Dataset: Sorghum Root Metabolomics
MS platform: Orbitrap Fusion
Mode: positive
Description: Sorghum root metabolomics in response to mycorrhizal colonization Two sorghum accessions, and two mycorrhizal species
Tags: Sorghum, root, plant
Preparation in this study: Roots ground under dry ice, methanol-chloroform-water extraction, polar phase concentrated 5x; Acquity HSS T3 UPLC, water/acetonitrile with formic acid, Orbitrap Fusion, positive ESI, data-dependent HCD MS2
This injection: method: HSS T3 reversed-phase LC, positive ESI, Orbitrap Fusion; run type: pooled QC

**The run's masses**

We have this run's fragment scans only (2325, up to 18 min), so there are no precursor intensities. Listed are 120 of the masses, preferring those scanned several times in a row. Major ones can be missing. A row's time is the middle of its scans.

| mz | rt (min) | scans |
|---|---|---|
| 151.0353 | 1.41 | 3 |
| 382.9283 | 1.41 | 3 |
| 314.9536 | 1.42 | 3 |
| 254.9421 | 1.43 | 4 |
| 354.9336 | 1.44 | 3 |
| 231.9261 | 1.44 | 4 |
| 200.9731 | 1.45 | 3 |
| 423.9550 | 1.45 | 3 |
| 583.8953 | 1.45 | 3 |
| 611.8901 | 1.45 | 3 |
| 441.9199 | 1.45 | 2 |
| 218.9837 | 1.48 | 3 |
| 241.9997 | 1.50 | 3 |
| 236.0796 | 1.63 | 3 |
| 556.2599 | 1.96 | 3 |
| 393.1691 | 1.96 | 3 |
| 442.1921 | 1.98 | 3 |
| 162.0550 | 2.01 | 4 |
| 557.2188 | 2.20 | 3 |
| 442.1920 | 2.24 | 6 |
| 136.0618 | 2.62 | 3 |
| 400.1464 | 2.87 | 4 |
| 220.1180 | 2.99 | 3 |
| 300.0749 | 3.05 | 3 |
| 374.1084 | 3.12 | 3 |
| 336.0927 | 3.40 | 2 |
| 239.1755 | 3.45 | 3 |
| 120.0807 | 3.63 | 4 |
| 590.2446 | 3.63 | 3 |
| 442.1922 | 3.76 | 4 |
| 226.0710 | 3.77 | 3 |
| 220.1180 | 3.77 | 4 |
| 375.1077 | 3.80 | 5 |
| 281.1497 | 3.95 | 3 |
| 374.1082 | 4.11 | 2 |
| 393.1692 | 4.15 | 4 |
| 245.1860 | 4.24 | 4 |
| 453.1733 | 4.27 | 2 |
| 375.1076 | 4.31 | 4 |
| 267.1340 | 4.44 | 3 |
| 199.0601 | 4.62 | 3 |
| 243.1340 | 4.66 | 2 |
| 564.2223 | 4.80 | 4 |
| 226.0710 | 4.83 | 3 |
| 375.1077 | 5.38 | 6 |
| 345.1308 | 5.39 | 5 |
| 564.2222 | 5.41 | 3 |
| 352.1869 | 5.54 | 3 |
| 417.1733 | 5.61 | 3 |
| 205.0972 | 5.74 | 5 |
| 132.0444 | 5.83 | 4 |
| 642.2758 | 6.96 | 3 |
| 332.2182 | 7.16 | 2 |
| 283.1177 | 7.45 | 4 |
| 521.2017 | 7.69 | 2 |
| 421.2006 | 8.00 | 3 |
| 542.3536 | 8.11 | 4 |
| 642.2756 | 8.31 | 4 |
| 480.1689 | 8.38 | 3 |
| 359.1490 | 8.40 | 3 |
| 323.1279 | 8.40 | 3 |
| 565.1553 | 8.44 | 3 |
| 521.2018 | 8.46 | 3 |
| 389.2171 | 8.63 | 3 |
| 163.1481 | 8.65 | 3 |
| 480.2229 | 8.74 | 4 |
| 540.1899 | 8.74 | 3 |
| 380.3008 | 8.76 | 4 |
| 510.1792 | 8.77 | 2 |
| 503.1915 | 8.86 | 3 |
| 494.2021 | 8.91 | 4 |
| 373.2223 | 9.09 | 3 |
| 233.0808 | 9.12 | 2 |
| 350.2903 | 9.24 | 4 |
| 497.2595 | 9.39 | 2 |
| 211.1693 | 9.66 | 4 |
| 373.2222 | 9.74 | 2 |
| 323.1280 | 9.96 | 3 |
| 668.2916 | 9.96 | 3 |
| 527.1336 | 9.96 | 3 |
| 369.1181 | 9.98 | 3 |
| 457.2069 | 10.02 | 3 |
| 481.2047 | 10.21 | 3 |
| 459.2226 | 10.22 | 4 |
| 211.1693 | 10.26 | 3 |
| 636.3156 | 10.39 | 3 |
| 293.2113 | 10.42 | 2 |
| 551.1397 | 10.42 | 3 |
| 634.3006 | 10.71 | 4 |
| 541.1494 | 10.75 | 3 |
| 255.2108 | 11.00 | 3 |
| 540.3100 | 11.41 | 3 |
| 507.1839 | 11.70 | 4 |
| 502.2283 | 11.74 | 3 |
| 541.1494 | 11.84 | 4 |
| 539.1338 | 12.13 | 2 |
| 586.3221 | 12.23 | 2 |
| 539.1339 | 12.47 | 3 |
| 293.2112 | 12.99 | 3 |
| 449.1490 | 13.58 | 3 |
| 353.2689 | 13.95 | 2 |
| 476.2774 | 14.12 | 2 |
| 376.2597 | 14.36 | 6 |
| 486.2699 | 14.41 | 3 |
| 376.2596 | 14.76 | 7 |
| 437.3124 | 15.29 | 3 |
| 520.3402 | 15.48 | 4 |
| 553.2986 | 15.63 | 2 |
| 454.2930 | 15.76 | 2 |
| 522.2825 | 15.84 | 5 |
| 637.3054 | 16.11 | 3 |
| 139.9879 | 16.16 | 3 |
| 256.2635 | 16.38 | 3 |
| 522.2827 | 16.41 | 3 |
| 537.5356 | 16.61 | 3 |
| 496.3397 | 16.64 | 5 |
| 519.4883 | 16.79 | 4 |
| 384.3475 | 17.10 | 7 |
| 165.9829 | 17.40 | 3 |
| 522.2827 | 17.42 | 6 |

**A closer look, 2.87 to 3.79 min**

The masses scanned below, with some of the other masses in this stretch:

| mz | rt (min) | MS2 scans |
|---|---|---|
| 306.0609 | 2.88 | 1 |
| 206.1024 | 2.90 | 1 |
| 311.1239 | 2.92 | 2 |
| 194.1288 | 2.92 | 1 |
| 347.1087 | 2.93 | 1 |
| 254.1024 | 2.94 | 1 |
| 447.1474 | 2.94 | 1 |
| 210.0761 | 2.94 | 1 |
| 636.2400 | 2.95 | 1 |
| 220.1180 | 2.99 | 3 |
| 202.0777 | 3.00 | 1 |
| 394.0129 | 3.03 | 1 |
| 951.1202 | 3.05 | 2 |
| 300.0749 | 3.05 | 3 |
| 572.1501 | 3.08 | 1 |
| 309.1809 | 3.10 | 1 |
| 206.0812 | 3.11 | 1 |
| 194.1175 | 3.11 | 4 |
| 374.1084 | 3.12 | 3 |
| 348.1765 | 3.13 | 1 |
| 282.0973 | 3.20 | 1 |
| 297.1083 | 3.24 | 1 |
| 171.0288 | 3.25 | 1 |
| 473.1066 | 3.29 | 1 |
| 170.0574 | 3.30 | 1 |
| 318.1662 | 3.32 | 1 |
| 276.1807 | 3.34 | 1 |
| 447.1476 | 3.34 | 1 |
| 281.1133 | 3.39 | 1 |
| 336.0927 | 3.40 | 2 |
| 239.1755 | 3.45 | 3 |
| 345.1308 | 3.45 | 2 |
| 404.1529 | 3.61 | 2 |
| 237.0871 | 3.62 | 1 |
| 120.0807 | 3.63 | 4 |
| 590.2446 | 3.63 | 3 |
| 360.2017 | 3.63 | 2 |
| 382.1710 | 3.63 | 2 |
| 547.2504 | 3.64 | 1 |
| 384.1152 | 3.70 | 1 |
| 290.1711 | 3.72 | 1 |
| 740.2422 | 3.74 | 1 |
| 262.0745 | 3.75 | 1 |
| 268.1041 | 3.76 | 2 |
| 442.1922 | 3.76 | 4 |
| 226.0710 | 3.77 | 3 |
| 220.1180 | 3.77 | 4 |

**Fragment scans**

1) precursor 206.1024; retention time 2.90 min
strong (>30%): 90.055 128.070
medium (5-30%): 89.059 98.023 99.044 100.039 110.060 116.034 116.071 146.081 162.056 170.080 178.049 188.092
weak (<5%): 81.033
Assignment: Ion formula C8H16NO5+; adduct and structure open.
Fragment ions:
- 188.092: C8H14NO4+
- 170.080: C8H12NO3+
- 146.081: C6H12NO3+
- 128.070: C6H10NO2+
- 116.071: C5H10NO2+
- 116.034: C4H6NO3+
- 110.060: C6H8NO+
- 100.039: C4H6NO2+
- 99.044: C5H7O2+
- 98.023: C4H4NO2+
- 90.055: C3H8NO2+
- 89.059: C4H9O2+
- 81.033: C5H5O+

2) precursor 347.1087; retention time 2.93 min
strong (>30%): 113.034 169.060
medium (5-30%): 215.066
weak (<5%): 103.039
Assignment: C13H19N2O9+; most likely C13H18N2O9 as [M+H]+. No structure assigned. Likely class: Pyrimidine nucleosides.
Fragment ions:
- 215.066: C8H11N2O5+
- 169.060: C7H9N2O3+
- 113.034: C4H5N2O2+
- 103.039: C4H7O3+

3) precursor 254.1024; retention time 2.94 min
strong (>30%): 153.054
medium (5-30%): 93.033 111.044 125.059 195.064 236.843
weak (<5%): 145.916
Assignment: Ion formula C12H16NO5+; adduct and structure open.
Fragment ions:
- 195.064: C10H11O4+
- 153.054: C8H9O3+
- 125.059: C7H9O2+
- 111.044: C6H7O2+
- 93.033: C6H5O+

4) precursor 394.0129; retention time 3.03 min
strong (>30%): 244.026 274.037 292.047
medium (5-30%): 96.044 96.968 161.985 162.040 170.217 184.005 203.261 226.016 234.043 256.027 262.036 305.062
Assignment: By mass alone: 162.040 C6H4N5O+, 96.044 C5H6NO+.

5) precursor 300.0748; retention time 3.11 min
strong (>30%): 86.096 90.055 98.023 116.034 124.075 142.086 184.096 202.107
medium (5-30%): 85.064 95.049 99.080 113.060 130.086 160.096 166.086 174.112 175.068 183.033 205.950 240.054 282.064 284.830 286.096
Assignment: C9H18NO8S+; most likely C9H17NO8S as [M+H]+. No structure assigned. Likely class: Carboxylic acids and derivatives.
Fragment ions:
- 282.064: C9H16NO7S+
- 202.107: C9H16NO4+
- 174.112: C8H16NO3+
- 160.096: C7H14NO3+
- 142.086: C7H12NO2+
- 130.086: C6H12NO2+
- 124.075: C7H10NO+
- 116.034: C4H6NO3+
- 113.060: C6H9O2+
- 99.080: C6H11O+
- 98.023: C4H4NO2+
- 95.049: C6H7O+
- 90.055: C3H8NO2+
- 86.096: C5H12N+
- 85.064: C5H9O+
Possible structures for C9H17NO8S [M+H]+ (probability):
- 14% CC(C)(COS(=O)(=O)O)C(O)C(=O)NCCC(=O)O (in silico)
- 4% CC(C)(CO)C(OS(=O)(=O)O)C(=O)NCCC(=O)O (in silico)
- 3% CC(C)(CO)C(O)C(=O)NCCC(=O)OS(=O)(=O)O
- 79% not listed

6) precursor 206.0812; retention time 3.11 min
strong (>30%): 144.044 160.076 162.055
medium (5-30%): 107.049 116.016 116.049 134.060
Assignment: C11H12NO3+; most likely C11H11NO3 as [M+H]+. No structure assigned.
Fragment ions:
- 162.055: C9H8NO2+
- 160.076: C10H10NO+
- 144.044: C9H6NO+
- 134.060: C8H8NO+
- 116.049: C8H6N+
- 107.049: C7H7O+

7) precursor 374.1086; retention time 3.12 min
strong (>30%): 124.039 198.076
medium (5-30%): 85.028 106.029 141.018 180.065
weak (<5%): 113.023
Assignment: C15H20NO10+; most likely C15H19NO10 as [M+H]+. No structure assigned. Likely class: Organooxygen compounds.
Fragment ions:
- 198.076: C9H12NO4+
- 180.065: C9H10NO3+
- 141.018: C6H5O4+
- 124.039: C6H6NO2+
- 113.023: C5H5O3+
- 106.029: C6H4NO+
- 85.028: C4H5O2+
Possible structures for C15H19NO10 [M+H]+ (probability):
- 15% O=C(OCC(O)COC1OC(C(=O)O)C(O)C(O)C1O)c1cccnc1 (in silico)
- 6% O=C(OCC(CO)OC1OC(C(=O)O)C(O)C(O)C1O)c1cccnc1 (in silico)
- 79% not listed

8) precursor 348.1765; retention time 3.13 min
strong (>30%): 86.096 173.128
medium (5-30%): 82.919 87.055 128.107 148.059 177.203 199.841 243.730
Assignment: C14H26N3O7+; most likely C14H25N3O7 as [M+H]+. No structure assigned.
Fragment ions:
- 173.128: C8H17N2O2+
- 148.059: C5H10NO4+
- 128.107: C7H14NO+
- 87.055: C3H7N2O+
- 86.096: C5H12N+
Possible structures for C14H25N3O7 [M+H]+ (probability):
- 6% Ser-Leu-Glu, CC(C)CC(NC(=O)C(N)CO)C(=O)NC(CCC(=O)O)C(=O)O
- 4% Ser-Ile-Glu, CCC(C)C(NC(=O)C(N)CO)C(=O)NC(CCC(=O)O)C(=O)O
- 90% not listed

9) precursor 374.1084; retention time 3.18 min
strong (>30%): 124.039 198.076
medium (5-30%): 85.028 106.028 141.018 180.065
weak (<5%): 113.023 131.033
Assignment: C15H20NO10+; most likely C15H19NO10 as [M+H]+. No structure assigned. Likely class: Organooxygen compounds.
Fragment ions:
- 198.076: C9H12NO4+
- 180.065: C9H10NO3+
- 141.018: C6H5O4+
- 131.033: C5H7O4+
- 124.039: C6H6NO2+
- 113.023: C5H5O3+
- 106.028: C6H4NO+
- 85.028: C4H5O2+
Possible structures for C15H19NO10 [M+H]+ (probability):
- 15% O=C(OCC(O)COC1OC(C(=O)O)C(O)C(O)C1O)c1cccnc1 (in silico)
- 6% O=C(OCC(CO)OC1OC(C(=O)O)C(O)C(O)C1O)c1cccnc1 (in silico)
- 79% not listed

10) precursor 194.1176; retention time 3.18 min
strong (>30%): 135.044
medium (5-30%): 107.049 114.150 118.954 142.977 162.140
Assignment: Ion formula C11H16NO2+; adduct and structure open.
Fragment ions:
- 135.044: C8H7O2+
- 107.049: C7H7O+

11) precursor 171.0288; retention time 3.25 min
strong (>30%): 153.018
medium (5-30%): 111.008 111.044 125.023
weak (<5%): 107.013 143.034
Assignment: C7H7O5+; most likely C7H6O5 as [M+H]+. No structure assigned. Likely class: Benzene and substituted derivatives.
Fragment ions:
- 153.018: C7H5O4+
- 143.034: C6H7O4+
- 125.023: C6H5O3+
- 111.008: C5H3O3+

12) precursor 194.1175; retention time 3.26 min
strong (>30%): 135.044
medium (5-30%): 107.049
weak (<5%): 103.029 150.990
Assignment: Ion formula C11H16NO2+; adduct and structure open.
Fragment ions:
- 135.044: C8H7O2+
- 107.049: C7H7O+

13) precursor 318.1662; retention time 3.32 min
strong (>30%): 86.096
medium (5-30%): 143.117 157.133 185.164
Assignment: C13H24N3O6+; most likely C13H23N3O6 as [M+H]+. No structure assigned. Likely class: Polypeptides.
Fragment ions:
- 185.164: C10H21N2O+
- 157.133: C8H17N2O+
- 143.117: C7H15N2O+
- 86.096: C5H12N+

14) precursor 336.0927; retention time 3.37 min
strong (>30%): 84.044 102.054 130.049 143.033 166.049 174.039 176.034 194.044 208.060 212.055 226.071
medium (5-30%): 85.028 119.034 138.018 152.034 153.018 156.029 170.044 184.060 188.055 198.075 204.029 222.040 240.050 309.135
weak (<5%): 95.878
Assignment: Ion formula C12H18NO10+; adduct and structure open. Likely class: Carboxylic acids and derivatives.
Fragment ions:
- 240.050: C10H10NO6+
- 226.071: C10H12NO5+
- 222.040: C10H8NO5+
- 212.055: C9H10NO5+
- 208.060: C10H10NO4+
- 204.029: C10H6NO4+
- 198.075: C9H12NO4+
- 194.044: C9H8NO4+
- 188.055: C7H10NO5+
- 184.060: C8H10NO4+
- 176.034: C9H6NO3+
- 174.039: C6H8NO5+
- 170.044: C7H8NO4+
- 166.049: C8H8NO3+
- 156.029: C6H6NO4+
- 153.018: C7H5O4+
- 152.034: C7H6NO3+
- 143.033: C6H7O4+
- 138.018: C6H4NO3+
- 130.049: C5H8NO3+
- 119.034: C4H7O4+
- 102.054: C4H8NO2+
- 85.028: C4H5O2+
- 84.044: C4H6NO+

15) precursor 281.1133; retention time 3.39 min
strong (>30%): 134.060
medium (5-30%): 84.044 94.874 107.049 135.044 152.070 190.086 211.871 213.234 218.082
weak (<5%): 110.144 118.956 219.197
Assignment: C13H17N2O5+; most likely C13H16N2O5 as [M+H]+. No structure assigned. Likely class: Carboxylic acids and derivatives.
Fragment ions:
- 190.086: C11H12NO2+
- 152.070: C8H10NO2+
- 135.044: C8H7O2+
- 134.060: C8H8NO+
- 107.049: C7H7O+
- 84.044: C4H6NO+
Possible structures for C13H16N2O5 [M+H]+ (probability):
- 20% NC(CCC(=O)NCc1ccc(C(=O)O)cc1)C(=O)O
- 13% NC(CCC(=O)NCC(=O)c1ccc(O)cc1)C(=O)O (in silico)
- 4% 2-[[4-(aminomethyl)benzoyl]amino]pentanedioic acid, NCc1ccc(C(=O)NC(CCC(=O)O)C(=O)O)cc1
- 63% not listed

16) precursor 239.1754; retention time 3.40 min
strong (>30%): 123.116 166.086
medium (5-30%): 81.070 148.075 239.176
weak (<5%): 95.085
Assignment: C13H23N2O2+; most likely C13H22N2O2 as [M+H]+. No structure assigned.
Fragment ions:
- 239.176: C13H23N2O2+ (precursor)
- 166.086: C9H12NO2+
- 123.116: C9H15+
- 95.085: C7H11+
- 81.070: C6H9+
Possible structures for C13H22N2O2 [M+H]+ (probability):
- 49% 1-(2,2,6,6-tetramethylpiperidin-4-yl)pyrrolidine-2,5-dione, CC1(C)CC(N2C(=O)CCC2=O)CC(C)(C)N1
- 12% 1-(2,2,6,6-tetramethylpiperidin-4-yl)pyrrolidine-2,4-dione, CC1(C)CC(N2CC(=O)CC2=O)CC(C)(C)N1
- 4% 3-(2,2,6,6-tetramethylpiperidin-4-yl)pyrrolidine-2,5-dione, CC1(C)CC(C2CC(=O)NC2=O)CC(C)(C)N1
- 35% not listed

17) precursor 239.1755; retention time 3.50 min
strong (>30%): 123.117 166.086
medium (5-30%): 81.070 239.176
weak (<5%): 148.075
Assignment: C13H23N2O2+; most likely C13H22N2O2 as [M+H]+. No structure assigned.
Fragment ions:
- 239.176: C13H23N2O2+ (precursor)
- 166.086: C9H12NO2+
- 123.117: C9H15+
- 81.070: C6H9+
Possible structures for C13H22N2O2 [M+H]+ (probability):
- 49% 1-(2,2,6,6-tetramethylpiperidin-4-yl)pyrrolidine-2,5-dione, CC1(C)CC(N2C(=O)CCC2=O)CC(C)(C)N1
- 12% 1-(2,2,6,6-tetramethylpiperidin-4-yl)pyrrolidine-2,4-dione, CC1(C)CC(N2CC(=O)CC2=O)CC(C)(C)N1
- 4% 3-(2,2,6,6-tetramethylpiperidin-4-yl)pyrrolidine-2,5-dione, CC1(C)CC(C2CC(=O)NC2=O)CC(C)(C)N1
- 35% not listed

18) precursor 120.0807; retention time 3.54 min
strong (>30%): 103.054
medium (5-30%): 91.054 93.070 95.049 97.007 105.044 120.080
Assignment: Ion formula C8H10N+; adduct and structure open.
Fragment ions:
- 120.080: C8H10N+ (precursor)
- 103.054: C8H7+
- 93.070: C7H9+
- 91.054: C7H7+

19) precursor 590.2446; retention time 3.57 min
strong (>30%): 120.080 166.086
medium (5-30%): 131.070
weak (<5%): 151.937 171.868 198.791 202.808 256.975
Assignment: Ion formula C26H40NO14+; adduct and structure open. Likely class: Carboxylic acids and derivatives.
Fragment ions:
- 166.086: C9H12NO2+
- 131.070: C6H11O3+
- 120.080: C8H10N+

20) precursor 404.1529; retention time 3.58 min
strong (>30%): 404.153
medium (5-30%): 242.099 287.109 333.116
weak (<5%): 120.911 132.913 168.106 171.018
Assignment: C15H27NNaO10+; most likely C15H27NO10 as [M+Na]+. No structure assigned.
Fragment ions:
- 404.153: C15H27NNaO10+ (precursor)
- 333.116: C14H21O9+
- 287.109: C11H20NaO7+
- 242.099: C9H17NNaO5+
Possible structures for C15H27NO10 [M+Na]+ (probability):
- 19% CC(C)(COC1OC(CO)C(O)C(O)C1O)C(O)C(=O)NCCC(=O)O
- 81% not listed

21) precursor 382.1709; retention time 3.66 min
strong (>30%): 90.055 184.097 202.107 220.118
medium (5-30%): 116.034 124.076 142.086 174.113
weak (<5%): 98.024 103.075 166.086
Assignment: Elutes with scan 20, and the two masses fit one molecule, C15H27NO10, as [M+Na]+ there and [M+H]+ here. Tentatively CC(C)(COC1OC(CO)C(O)C(O)C1O)C(O)C(=O)NCCC(=O)O or a related isomer (C15H27NO10, [M+H]+). Likely class: Fatty Acyls.
Fragment ions:
- 220.118: C9H18NO5+
- 202.107: C9H16NO4+
- 184.097: C9H14NO3+
- 174.113: C8H16NO3+
- 166.086: C9H12NO2+
- 142.086: C7H12NO2+
- 124.076: C7H10NO+
- 116.034: C4H6NO3+
- 103.075: C5H11O2+
- 98.024: C4H4NO2+
- 90.055: C3H8NO2+
Possible structures for C15H27NO10 [M+H]+ (probability):
- 23% CC(C)(COC1OC(CO)C(O)C(O)C1O)C(O)C(=O)NCCC(=O)O
- 77% not listed

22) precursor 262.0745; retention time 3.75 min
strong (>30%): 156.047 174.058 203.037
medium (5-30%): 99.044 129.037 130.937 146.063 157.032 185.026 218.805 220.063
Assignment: C10H16NO5S+; most likely C10H15NO5S as [M+H]+. No structure assigned. Likely class: Carboxylic acids and derivatives.
Fragment ions:
- 220.063: C8H14NO4S+
- 203.037: C8H11O4S+
- 185.026: C8H9O3S+
- 174.058: C7H12NO2S+
- 157.032: C7H9O2S+
- 156.047: C7H10NOS+
- 146.063: C6H12NOS+
- 129.037: C6H9OS+
- 99.044: C5H7O2+

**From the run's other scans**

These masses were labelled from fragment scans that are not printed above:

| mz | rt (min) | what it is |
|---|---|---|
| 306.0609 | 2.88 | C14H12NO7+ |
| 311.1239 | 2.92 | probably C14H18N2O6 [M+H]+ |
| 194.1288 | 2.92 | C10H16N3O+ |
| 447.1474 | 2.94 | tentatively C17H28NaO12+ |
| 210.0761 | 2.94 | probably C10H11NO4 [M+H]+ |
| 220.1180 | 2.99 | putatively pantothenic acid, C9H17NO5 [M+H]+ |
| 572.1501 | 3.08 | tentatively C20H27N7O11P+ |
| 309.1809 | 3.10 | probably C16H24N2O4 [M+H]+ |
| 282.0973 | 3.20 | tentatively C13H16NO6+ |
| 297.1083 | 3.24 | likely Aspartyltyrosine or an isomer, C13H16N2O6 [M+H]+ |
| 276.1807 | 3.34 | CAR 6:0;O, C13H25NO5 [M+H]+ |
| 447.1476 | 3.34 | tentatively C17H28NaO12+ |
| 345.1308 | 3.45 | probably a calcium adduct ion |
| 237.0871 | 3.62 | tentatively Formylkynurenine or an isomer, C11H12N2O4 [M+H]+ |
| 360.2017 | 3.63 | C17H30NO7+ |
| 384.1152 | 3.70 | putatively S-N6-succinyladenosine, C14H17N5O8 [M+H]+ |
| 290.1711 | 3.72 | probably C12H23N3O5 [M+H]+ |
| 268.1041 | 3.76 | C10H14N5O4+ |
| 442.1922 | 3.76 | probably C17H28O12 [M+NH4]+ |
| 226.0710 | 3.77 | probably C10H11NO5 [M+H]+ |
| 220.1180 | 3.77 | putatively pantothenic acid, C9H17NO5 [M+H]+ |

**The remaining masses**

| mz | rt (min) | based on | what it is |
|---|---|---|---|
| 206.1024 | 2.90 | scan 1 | C8H16NO5+ |
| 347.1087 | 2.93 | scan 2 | probably C13H18N2O9 [M+H]+ |
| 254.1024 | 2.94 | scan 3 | C12H16NO5+ |
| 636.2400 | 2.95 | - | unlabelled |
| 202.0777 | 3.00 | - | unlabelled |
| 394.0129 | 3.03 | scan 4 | unlabelled |
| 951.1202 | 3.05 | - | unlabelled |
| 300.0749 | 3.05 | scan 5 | probably C9H17NO8S [M+H]+ |
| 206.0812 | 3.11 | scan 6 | probably C11H11NO3 [M+H]+ |
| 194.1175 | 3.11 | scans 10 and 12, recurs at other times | C11H16NO2+ (perhaps background, or a peak's tail) |
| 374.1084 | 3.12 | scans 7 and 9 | probably C15H19NO10 [M+H]+ |
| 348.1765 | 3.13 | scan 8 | probably C14H25N3O7 [M+H]+ |
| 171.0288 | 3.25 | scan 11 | probably C7H6O5 [M+H]+ |
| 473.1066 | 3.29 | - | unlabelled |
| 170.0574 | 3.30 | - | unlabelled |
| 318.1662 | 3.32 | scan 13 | probably C13H23N3O6 [M+H]+ |
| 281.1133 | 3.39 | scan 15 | probably C13H16N2O5 [M+H]+ |
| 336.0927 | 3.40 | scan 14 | C12H18NO10+ |
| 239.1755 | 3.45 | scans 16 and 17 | probably C13H22N2O2 [M+H]+ |
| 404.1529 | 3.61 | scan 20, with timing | probably [M+Na]+ of the molecule that gives 382.1710 (C15H27NO10) |
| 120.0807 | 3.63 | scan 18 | C8H10N+ |
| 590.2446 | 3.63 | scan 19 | C26H40NO14+ |
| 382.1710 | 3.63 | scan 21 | tentatively CC(C)(COC1OC(CO)C(O)C(O)C1O)C(O)C(=O)NCCC(=O)O or an isomer, C15H27NO10 [M+H]+ |
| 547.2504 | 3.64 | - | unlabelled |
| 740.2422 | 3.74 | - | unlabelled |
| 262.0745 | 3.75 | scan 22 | probably C10H15NO5S [M+H]+ |

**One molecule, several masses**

- At 3.63 min, 2 masses probably come from one molecule, tentatively CC(C)(COC1OC(CO)C(O)C(O)C1O)C(O)C(=O)NCCC(=O)O or an isomer (C15H27NO10): 382.1710 [M+H]+ and 404.1529 [M+Na]+.